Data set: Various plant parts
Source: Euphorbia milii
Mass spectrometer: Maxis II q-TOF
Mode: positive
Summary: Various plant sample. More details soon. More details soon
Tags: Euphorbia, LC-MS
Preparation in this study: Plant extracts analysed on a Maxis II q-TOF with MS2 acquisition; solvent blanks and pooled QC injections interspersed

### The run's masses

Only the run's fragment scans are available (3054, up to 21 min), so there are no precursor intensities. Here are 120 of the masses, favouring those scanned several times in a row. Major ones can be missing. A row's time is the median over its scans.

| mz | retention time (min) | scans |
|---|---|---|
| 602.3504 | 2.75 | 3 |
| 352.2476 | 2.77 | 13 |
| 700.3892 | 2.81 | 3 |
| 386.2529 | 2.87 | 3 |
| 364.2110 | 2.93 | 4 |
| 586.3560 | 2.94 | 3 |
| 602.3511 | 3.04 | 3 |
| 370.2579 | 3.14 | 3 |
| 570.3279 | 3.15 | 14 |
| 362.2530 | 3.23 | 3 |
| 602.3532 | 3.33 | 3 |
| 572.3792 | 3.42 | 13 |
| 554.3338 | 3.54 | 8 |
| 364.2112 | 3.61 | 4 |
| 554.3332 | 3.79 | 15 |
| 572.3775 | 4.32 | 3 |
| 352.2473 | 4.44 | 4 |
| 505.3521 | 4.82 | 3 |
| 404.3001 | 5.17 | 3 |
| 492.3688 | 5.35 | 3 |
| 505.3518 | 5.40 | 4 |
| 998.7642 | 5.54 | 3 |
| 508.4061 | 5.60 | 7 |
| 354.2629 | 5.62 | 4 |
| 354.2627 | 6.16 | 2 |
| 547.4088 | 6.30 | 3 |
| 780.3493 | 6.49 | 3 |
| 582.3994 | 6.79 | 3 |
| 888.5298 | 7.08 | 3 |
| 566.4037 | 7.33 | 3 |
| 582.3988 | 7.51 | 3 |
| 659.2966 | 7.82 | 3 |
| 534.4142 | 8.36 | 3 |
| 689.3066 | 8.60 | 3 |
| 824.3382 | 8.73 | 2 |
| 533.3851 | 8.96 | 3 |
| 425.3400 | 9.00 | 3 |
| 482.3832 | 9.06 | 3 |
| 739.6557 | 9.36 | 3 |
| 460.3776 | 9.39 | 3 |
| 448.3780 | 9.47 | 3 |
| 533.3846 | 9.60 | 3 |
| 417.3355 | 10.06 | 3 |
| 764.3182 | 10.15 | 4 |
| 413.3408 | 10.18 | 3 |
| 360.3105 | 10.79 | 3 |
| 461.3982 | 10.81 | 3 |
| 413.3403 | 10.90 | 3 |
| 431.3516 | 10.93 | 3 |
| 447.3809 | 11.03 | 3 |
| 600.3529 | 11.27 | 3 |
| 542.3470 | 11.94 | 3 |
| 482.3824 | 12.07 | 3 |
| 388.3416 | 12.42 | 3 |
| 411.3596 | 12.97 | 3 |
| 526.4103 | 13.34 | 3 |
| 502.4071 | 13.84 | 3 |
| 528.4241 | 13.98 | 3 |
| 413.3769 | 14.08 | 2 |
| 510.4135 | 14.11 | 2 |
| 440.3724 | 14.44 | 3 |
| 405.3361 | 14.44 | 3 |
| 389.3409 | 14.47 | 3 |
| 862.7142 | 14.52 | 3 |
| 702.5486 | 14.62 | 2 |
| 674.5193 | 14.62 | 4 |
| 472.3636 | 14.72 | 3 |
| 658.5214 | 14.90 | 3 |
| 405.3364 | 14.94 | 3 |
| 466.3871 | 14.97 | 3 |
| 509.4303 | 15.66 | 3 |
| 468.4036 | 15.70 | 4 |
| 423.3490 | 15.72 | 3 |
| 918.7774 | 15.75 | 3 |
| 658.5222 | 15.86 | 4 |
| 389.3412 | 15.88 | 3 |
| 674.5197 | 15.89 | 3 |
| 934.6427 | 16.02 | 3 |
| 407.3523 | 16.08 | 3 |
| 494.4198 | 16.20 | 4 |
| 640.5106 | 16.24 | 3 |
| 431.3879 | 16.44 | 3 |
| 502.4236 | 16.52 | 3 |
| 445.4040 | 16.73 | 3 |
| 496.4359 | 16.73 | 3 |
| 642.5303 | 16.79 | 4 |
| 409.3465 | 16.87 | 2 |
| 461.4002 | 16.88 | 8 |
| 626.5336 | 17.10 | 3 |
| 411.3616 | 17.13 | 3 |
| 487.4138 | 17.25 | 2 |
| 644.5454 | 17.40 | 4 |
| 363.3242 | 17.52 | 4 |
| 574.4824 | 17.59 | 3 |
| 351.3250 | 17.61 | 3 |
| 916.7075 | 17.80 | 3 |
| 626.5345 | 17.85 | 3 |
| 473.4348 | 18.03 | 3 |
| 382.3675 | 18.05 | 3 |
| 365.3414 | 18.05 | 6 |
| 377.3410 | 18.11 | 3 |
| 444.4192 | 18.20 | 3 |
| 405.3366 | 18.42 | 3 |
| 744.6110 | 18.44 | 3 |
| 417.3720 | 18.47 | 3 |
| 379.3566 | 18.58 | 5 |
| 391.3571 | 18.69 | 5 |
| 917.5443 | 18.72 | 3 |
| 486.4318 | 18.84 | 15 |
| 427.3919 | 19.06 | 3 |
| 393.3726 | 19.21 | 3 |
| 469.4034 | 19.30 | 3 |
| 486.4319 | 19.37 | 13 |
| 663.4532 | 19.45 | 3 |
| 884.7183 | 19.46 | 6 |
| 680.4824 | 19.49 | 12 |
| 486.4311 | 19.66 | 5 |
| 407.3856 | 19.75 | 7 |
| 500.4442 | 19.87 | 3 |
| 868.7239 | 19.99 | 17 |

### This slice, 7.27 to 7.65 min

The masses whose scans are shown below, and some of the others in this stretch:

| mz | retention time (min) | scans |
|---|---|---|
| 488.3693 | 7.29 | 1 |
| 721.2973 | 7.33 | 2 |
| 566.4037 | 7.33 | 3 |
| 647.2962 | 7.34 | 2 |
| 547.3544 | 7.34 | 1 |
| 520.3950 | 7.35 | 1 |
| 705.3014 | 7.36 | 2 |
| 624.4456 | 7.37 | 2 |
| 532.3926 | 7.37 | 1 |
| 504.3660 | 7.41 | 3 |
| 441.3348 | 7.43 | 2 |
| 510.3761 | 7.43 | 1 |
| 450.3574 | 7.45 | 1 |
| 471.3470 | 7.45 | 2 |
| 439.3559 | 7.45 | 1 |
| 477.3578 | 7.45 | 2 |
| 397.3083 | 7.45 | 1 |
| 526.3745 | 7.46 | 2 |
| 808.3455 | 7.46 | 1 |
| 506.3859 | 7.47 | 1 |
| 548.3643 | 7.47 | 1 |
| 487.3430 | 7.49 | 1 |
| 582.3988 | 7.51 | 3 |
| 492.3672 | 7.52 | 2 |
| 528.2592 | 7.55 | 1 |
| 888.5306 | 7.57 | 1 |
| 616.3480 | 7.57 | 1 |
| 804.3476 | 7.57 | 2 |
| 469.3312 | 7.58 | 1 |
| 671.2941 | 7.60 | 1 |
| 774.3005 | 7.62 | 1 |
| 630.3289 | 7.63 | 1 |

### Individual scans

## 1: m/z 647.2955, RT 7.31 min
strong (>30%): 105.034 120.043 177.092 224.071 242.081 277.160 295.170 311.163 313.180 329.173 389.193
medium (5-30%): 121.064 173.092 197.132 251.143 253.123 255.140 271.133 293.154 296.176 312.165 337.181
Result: Likely formula C36H39NO9 ([M+NH4]+, ion C36H43N2O9+). This scan alone may not settle the call.
Fragment ions: 105.034 = C7H5O+; 120.043 = C7H6NO+; 121.064 = C8H9O+; 173.092 = C7H13N2O3+; 177.092 = C11H13O2+; 197.132 = C15H17+; 224.071 = C14H10NO2+; 242.081 = C14H12NO3+; 251.143 = C18H19O+; 253.123 = C17H17O2+; 255.140 = C17H19O2+; 271.133 = C17H19O3+; 277.160 = C20H21O+; 293.154 = C20H21O2+; 295.170 = C20H23O2+; 313.180 = C20H25O3+; 337.181 = C22H25O3+

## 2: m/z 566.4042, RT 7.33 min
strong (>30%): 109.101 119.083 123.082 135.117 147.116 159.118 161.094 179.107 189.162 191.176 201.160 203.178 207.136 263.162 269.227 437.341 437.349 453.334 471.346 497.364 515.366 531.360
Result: Fragments with one fitting formula: 135.117 C10H15+.

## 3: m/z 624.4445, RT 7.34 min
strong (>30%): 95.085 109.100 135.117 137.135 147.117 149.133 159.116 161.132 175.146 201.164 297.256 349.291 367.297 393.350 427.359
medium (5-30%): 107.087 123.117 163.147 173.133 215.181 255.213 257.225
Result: Likely formula C35H58O8 ([M+NH4]+, ion C35H62NO8+). Class: Steroids and steroid derivatives.
Fragment ions: 95.085 = C7H11+; 107.087 = C8H11+; 109.100 = C8H13+; 123.117 = C9H15+; 135.117 = C10H15+; 147.117 = C11H15+; 159.116 = C12H15+; 163.147 = C12H19+; 173.133 = C13H17+; 175.146 = C13H19+; 201.164 = C15H21+; 215.181 = C16H23+; 255.213 = C19H27+; 257.225 = C19H29+; 297.256 = C22H33+; 349.291 = C19H41O5+; 427.359 = C29H47O2+

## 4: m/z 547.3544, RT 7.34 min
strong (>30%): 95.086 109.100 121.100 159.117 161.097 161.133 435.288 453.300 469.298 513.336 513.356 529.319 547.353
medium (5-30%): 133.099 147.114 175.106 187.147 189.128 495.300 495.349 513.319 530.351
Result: Fragments with one fitting formula: 95.086 C7H11+.

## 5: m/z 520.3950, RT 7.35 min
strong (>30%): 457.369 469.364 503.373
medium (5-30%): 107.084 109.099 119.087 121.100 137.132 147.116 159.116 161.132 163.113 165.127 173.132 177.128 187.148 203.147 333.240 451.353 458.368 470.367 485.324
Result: Likely formula C31H50O5 ([M+NH4]+, ion C31H54NO5+).
Fragment ions: 107.084 = C8H11+; 109.099 = C8H13+; 119.087 = C9H11+; 137.132 = C10H17+; 147.116 = C11H15+; 159.116 = C12H15+; 165.127 = C11H17O+; 173.132 = C13H17+; 177.128 = C12H17O+; 187.148 = C14H19+; 333.240 = C21H33O3+; 457.369 = C30H49O3+ loss of CH5NO2; 503.373 = C31H51O5+ loss of NH3

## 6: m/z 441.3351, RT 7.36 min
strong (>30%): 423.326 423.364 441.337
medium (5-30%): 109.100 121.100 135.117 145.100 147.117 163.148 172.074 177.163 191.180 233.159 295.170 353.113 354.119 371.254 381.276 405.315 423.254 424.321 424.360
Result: Ion formula probably C29H45O3+.
Fragment ions: 109.100 = C8H13+; 135.117 = C10H15+; 145.100 = C11H13+; 147.117 = C11H15+; 163.148 = C12H19+; 177.163 = C13H21+; 191.180 = C14H23+; 371.254 = C24H35O3+ loss of C5H10; 381.276 = C26H37O2+ loss of C3H8O; 405.315 = C29H41O+ loss of 2 H2O; 423.326 = C29H43O2+ loss of H2O; 441.337 = C29H45O3+ (precursor)

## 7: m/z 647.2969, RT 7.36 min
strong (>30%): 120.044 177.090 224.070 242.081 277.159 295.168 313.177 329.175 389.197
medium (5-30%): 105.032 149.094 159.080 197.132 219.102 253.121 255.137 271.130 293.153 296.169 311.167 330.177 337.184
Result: Likely formula C36H39NO9 ([M+NH4]+, ion C36H43N2O9+). This scan alone may not settle the call.
Fragment ions: 105.032 = C7H5O+; 120.044 = C7H6NO+; 149.094 = C10H13O+; 159.080 = C11H11O+; 177.090 = C11H13O2+; 197.132 = C15H17+; 219.102 = C13H15O3+; 224.070 = C14H10NO2+; 242.081 = C14H12NO3+; 255.137 = C17H19O2+; 277.159 = C20H21O+; 293.153 = C20H21O2+; 295.168 = C20H23O2+; 329.175 = C20H25O4+; 337.184 = C15H29O8+

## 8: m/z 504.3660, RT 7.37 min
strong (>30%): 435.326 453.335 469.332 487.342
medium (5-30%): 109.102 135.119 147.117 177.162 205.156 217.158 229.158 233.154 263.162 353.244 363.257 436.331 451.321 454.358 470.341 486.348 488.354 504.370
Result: Likely formula C30H46O5 ([M+NH4]+, ion C30H50NO5+). This scan alone may not settle the call.
Fragment ions: 109.102 = C8H13+; 147.117 = C11H15+; 177.162 = C13H21+; 205.156 = C14H21O+; 217.158 = C15H21O+; 229.158 = C16H21O+; 233.154 = C15H21O2+; 263.162 = C16H23O3+; 363.257 = C22H35O4+; 451.321 = C30H43O3+ loss of 2 H2O + NH3; 469.332 = C30H45O4+ loss of H2O + NH3; 487.342 = C30H47O5+ loss of NH3; 504.370 = C30H50NO5+ (precursor)

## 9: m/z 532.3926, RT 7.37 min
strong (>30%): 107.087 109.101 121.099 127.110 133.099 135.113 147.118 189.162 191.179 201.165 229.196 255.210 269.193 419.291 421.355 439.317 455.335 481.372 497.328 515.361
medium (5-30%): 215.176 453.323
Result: Fragments with one fitting formula: 107.087 C8H11+.

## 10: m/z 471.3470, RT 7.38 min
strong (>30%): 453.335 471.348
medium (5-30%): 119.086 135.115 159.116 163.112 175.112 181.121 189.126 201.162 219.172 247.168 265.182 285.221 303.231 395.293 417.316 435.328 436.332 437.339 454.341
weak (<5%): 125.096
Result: Composition C30H47O4+; not identified further.
Fragment ions: 119.086 = C9H11+; 125.096 = C8H13O+; 135.115 = C10H15+; 159.116 = C12H15+; 163.112 = C11H15O+; 175.112 = C12H15O+; 181.121 = C11H17O2+; 189.126 = C13H17O+; 201.162 = C15H21+; 219.172 = C15H23O+; 247.168 = C16H23O2+; 265.182 = C16H25O3+; 285.221 = C20H29O+; 303.231 = C20H31O2+; 395.293 = C27H39O2+ loss of C3H8O2; 417.316 = C30H41O+ loss of 3 H2O; 435.328 = C30H43O2+ loss of 2 H2O; 453.335 = C30H45O3+ loss of H2O; 471.348 = C30H47O4+ (precursor)

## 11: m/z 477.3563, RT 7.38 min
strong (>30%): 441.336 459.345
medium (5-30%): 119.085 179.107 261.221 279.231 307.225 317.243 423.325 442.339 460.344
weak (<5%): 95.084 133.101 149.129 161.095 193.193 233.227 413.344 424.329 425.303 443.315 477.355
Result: Likely formula C29H48O5 ([M+H]+, ion C29H49O5+).
Fragment ions: 119.085 = C9H11+; 179.107 = C11H15O2+; 233.227 = C17H29+; 261.221 = C18H29O+; 279.231 = C18H31O2+; 307.225 = C19H31O3+; 317.243 = C21H33O2+; 423.325 = C29H43O2+ loss of 3 H2O; 441.336 = C29H45O3+ loss of 2 H2O; 459.345 = C29H47O4+ loss of H2O; 477.355 = C29H49O5+ (precursor)

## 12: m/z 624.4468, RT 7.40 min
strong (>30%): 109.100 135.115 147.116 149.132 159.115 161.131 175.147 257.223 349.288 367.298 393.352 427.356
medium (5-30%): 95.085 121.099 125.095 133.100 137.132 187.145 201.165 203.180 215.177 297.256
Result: Likely formula C35H58O8 ([M+NH4]+, ion C35H62NO8+). Class: Steroids and steroid derivatives.
Fragment ions: 95.085 = C7H11+; 109.100 = C8H13+; 125.095 = C8H13O+; 135.115 = C10H15+; 137.132 = C10H17+; 147.116 = C11H15+; 159.115 = C12H15+; 175.147 = C13H19+; 201.165 = C15H21+; 203.180 = C15H23+; 215.177 = C16H23+; 257.223 = C19H29+; 297.256 = C22H33+; 427.356 = C29H47O2+

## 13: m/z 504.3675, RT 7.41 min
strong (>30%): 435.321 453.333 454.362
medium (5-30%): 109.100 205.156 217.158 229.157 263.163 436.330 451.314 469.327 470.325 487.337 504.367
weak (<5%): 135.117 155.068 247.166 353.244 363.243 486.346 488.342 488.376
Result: Composition C30H50NO5+; not identified further. This scan alone may not settle the call.

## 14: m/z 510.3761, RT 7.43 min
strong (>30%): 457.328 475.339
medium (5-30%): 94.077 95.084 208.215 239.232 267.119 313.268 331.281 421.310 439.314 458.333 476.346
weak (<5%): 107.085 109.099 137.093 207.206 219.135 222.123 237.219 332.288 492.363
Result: Ion formula probably C29H52NO6+. This ion alone may not settle the call.
Fragment ions: 95.084 = C7H11+; 107.085 = C8H11+; 219.135 = C14H19O2+; 237.219 = C16H29O+; 331.281 = C19H39O4+; 421.310 = C29H41O2+; 457.328 = C29H45O4+ loss of 2 H2O + NH3; 475.339 = C29H47O5+ loss of H2O + NH3; 492.363 = C29H50NO5+ loss of H2O

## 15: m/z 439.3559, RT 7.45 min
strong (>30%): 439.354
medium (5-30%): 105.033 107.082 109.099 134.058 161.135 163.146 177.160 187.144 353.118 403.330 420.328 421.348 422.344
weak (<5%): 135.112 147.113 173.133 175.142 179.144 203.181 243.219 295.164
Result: Composition C30H47O2+; not identified further.

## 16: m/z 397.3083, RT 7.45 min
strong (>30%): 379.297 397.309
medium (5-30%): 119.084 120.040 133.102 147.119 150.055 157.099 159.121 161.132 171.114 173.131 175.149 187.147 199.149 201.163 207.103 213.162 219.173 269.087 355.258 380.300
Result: Composition C27H41O2+; not identified further.
Fragment ions: 119.084 = C9H11+; 173.131 = C13H17+; 175.149 = C13H19+; 187.147 = C14H19+; 199.149 = C15H19+; 201.163 = C15H21+; 213.162 = C16H21+; 219.173 = C15H23O+; 355.258 = C24H35O2+ loss of C3H6; 379.297 = C27H39O+ loss of H2O; 397.309 = C27H41O2+ (precursor)

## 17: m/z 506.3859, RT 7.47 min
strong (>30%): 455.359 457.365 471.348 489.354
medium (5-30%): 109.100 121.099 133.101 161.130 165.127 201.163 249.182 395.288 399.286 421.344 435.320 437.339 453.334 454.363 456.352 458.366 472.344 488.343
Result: Ion formula probably C30H52NO5+.

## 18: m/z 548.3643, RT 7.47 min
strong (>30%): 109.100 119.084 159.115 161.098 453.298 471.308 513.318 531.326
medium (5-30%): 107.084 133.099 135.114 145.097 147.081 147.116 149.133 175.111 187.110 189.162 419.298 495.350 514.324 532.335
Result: Ion formula probably C24H54NO12+. This spectrum alone may not be enough to confirm it.
Fragment ions: 107.084 = C8H11+; 109.100 = C8H13+; 119.084 = C9H11+; 147.081 = C10H11O+; 147.116 = C11H15+; 159.115 = C12H15+; 161.098 = C11H13O+; 175.111 = C12H15O+; 187.110 = C13H15O+; 189.162 = C14H21+; 419.298 = C22H43O7+; 532.335 = C23H50NO12+ loss of CH4

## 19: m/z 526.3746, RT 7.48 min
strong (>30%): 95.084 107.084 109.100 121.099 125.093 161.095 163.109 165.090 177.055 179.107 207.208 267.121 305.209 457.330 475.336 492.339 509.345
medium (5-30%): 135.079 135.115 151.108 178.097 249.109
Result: Neutral losses: NH3 to 509.345. Tentative formulas, best first: C27H53NNaO7+, score 0.11.

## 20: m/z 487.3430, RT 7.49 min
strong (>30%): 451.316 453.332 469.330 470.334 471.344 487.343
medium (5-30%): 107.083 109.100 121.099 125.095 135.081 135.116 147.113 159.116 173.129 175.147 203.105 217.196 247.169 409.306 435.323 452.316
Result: Composition C30H47O5+; not identified further.
Fragment ions: 109.100 = C8H13+; 125.095 = C8H13O+; 135.081 = C9H11O+; 135.116 = C10H15+; 159.116 = C12H15+; 175.147 = C13H19+; 203.105 = C13H15O2+; 217.196 = C16H25+; 247.169 = C16H23O2+; 409.306 = C28H41O2+ loss of C2H6O3; 451.316 = C30H43O3+ loss of 2 H2O; 469.330 = C30H45O4+ loss of H2O; 487.343 = C30H47O5+ (precursor)

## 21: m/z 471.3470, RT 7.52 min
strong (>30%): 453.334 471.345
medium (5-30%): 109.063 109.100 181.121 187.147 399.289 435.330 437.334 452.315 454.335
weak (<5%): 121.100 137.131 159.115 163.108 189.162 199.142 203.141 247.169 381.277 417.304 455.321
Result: Composition C30H47O4+; not identified further.
Fragment ions: 109.063 = C7H9O+; 109.100 = C8H13+; 137.131 = C10H17+; 159.115 = C12H15+; 181.121 = C11H17O2+; 187.147 = C14H19+; 189.162 = C14H21+; 203.141 = C14H19O+; 247.169 = C16H23O2+; 381.277 = C26H37O2+ loss of C4H10O2; 399.289 = C26H39O3+ loss of C4H8O; 435.330 = C30H43O2+ loss of 2 H2O; 453.334 = C30H45O3+ loss of H2O; 471.345 = C30H47O4+ (precursor)

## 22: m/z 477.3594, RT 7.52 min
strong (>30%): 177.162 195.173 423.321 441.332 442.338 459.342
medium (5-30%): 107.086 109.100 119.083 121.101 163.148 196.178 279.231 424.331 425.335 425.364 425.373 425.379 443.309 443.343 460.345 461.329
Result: Ion formula probably C29H49O5+.
Fragment ions: 107.086 = C8H11+; 109.100 = C8H13+; 163.148 = C12H19+; 177.162 = C13H21+; 195.173 = C13H23O+; 279.231 = C18H31O2+; 423.321 = C29H43O2+ loss of 3 H2O; 441.332 = C29H45O3+ loss of 2 H2O; 459.342 = C29H47O4+ loss of H2O; 461.329 = C28H45O5+ loss of CH4

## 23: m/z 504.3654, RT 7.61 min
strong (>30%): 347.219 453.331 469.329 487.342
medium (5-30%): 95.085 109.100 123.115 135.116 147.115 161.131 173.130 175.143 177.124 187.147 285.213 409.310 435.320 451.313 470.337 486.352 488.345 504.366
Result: Likely formula C30H46O5 ([M+NH4]+, ion C30H50NO5+).
Fragment ions: 95.085 = C7H11+; 109.100 = C8H13+; 123.115 = C9H15+; 135.116 = C10H15+; 147.115 = C11H15+; 187.147 = C14H19+; 347.219 = C21H31O4+; 409.310 = C28H41O2+; 469.329 = C30H45O4+ loss of H2O + NH3; 486.352 = C30H48NO4+ loss of H2O; 487.342 = C30H47O5+ loss of NH3; 504.366 = C30H50NO5+ (precursor)

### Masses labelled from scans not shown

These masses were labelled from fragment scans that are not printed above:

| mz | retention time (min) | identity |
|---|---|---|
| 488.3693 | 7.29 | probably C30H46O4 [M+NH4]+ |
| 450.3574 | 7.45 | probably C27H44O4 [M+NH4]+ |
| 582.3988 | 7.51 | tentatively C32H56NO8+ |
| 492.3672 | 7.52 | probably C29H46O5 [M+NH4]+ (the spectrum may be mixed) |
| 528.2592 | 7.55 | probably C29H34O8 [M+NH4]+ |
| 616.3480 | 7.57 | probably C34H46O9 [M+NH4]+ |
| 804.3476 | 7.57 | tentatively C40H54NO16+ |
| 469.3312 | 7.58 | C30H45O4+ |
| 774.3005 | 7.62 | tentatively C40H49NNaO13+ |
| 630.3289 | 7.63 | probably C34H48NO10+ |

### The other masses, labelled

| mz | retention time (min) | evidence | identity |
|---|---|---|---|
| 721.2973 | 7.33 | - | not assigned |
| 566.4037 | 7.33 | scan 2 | not assigned |
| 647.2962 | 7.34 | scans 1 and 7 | probably C36H39NO9 [M+NH4]+ |
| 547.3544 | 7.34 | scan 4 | not assigned |
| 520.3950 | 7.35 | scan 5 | probably C31H50O5 [M+NH4]+ |
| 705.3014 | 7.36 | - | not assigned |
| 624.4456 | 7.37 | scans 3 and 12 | probably C35H58O8 [M+NH4]+ |
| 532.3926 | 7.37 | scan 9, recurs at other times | not assigned (perhaps background, or a peak's tail) |
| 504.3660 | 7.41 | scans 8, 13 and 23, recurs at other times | probably C30H46O5 [M+NH4]+ (perhaps background, or a peak's tail) |
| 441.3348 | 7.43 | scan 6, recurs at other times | tentatively C29H45O3+ (perhaps background, or a peak's tail) |
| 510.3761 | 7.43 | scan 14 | tentatively C29H52NO6+ |
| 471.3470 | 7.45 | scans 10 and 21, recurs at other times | C30H47O4+ (perhaps background, or a peak's tail) |
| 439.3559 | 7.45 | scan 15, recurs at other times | probably C30H47O2+ (perhaps background, or a peak's tail) |
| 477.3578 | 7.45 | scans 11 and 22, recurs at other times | probably C29H48O5 [M+H]+ (perhaps background, or a peak's tail) |
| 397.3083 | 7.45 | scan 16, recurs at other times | C27H41O2+ (perhaps background, or a peak's tail) |
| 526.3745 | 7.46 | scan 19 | not assigned |
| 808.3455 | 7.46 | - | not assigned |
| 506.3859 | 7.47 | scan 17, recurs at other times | tentatively C30H52NO5+ (perhaps background, or a peak's tail) |
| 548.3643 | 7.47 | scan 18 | tentatively C24H54NO12+ |
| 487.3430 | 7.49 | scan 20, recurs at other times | C30H47O5+ (perhaps background, or a peak's tail) |
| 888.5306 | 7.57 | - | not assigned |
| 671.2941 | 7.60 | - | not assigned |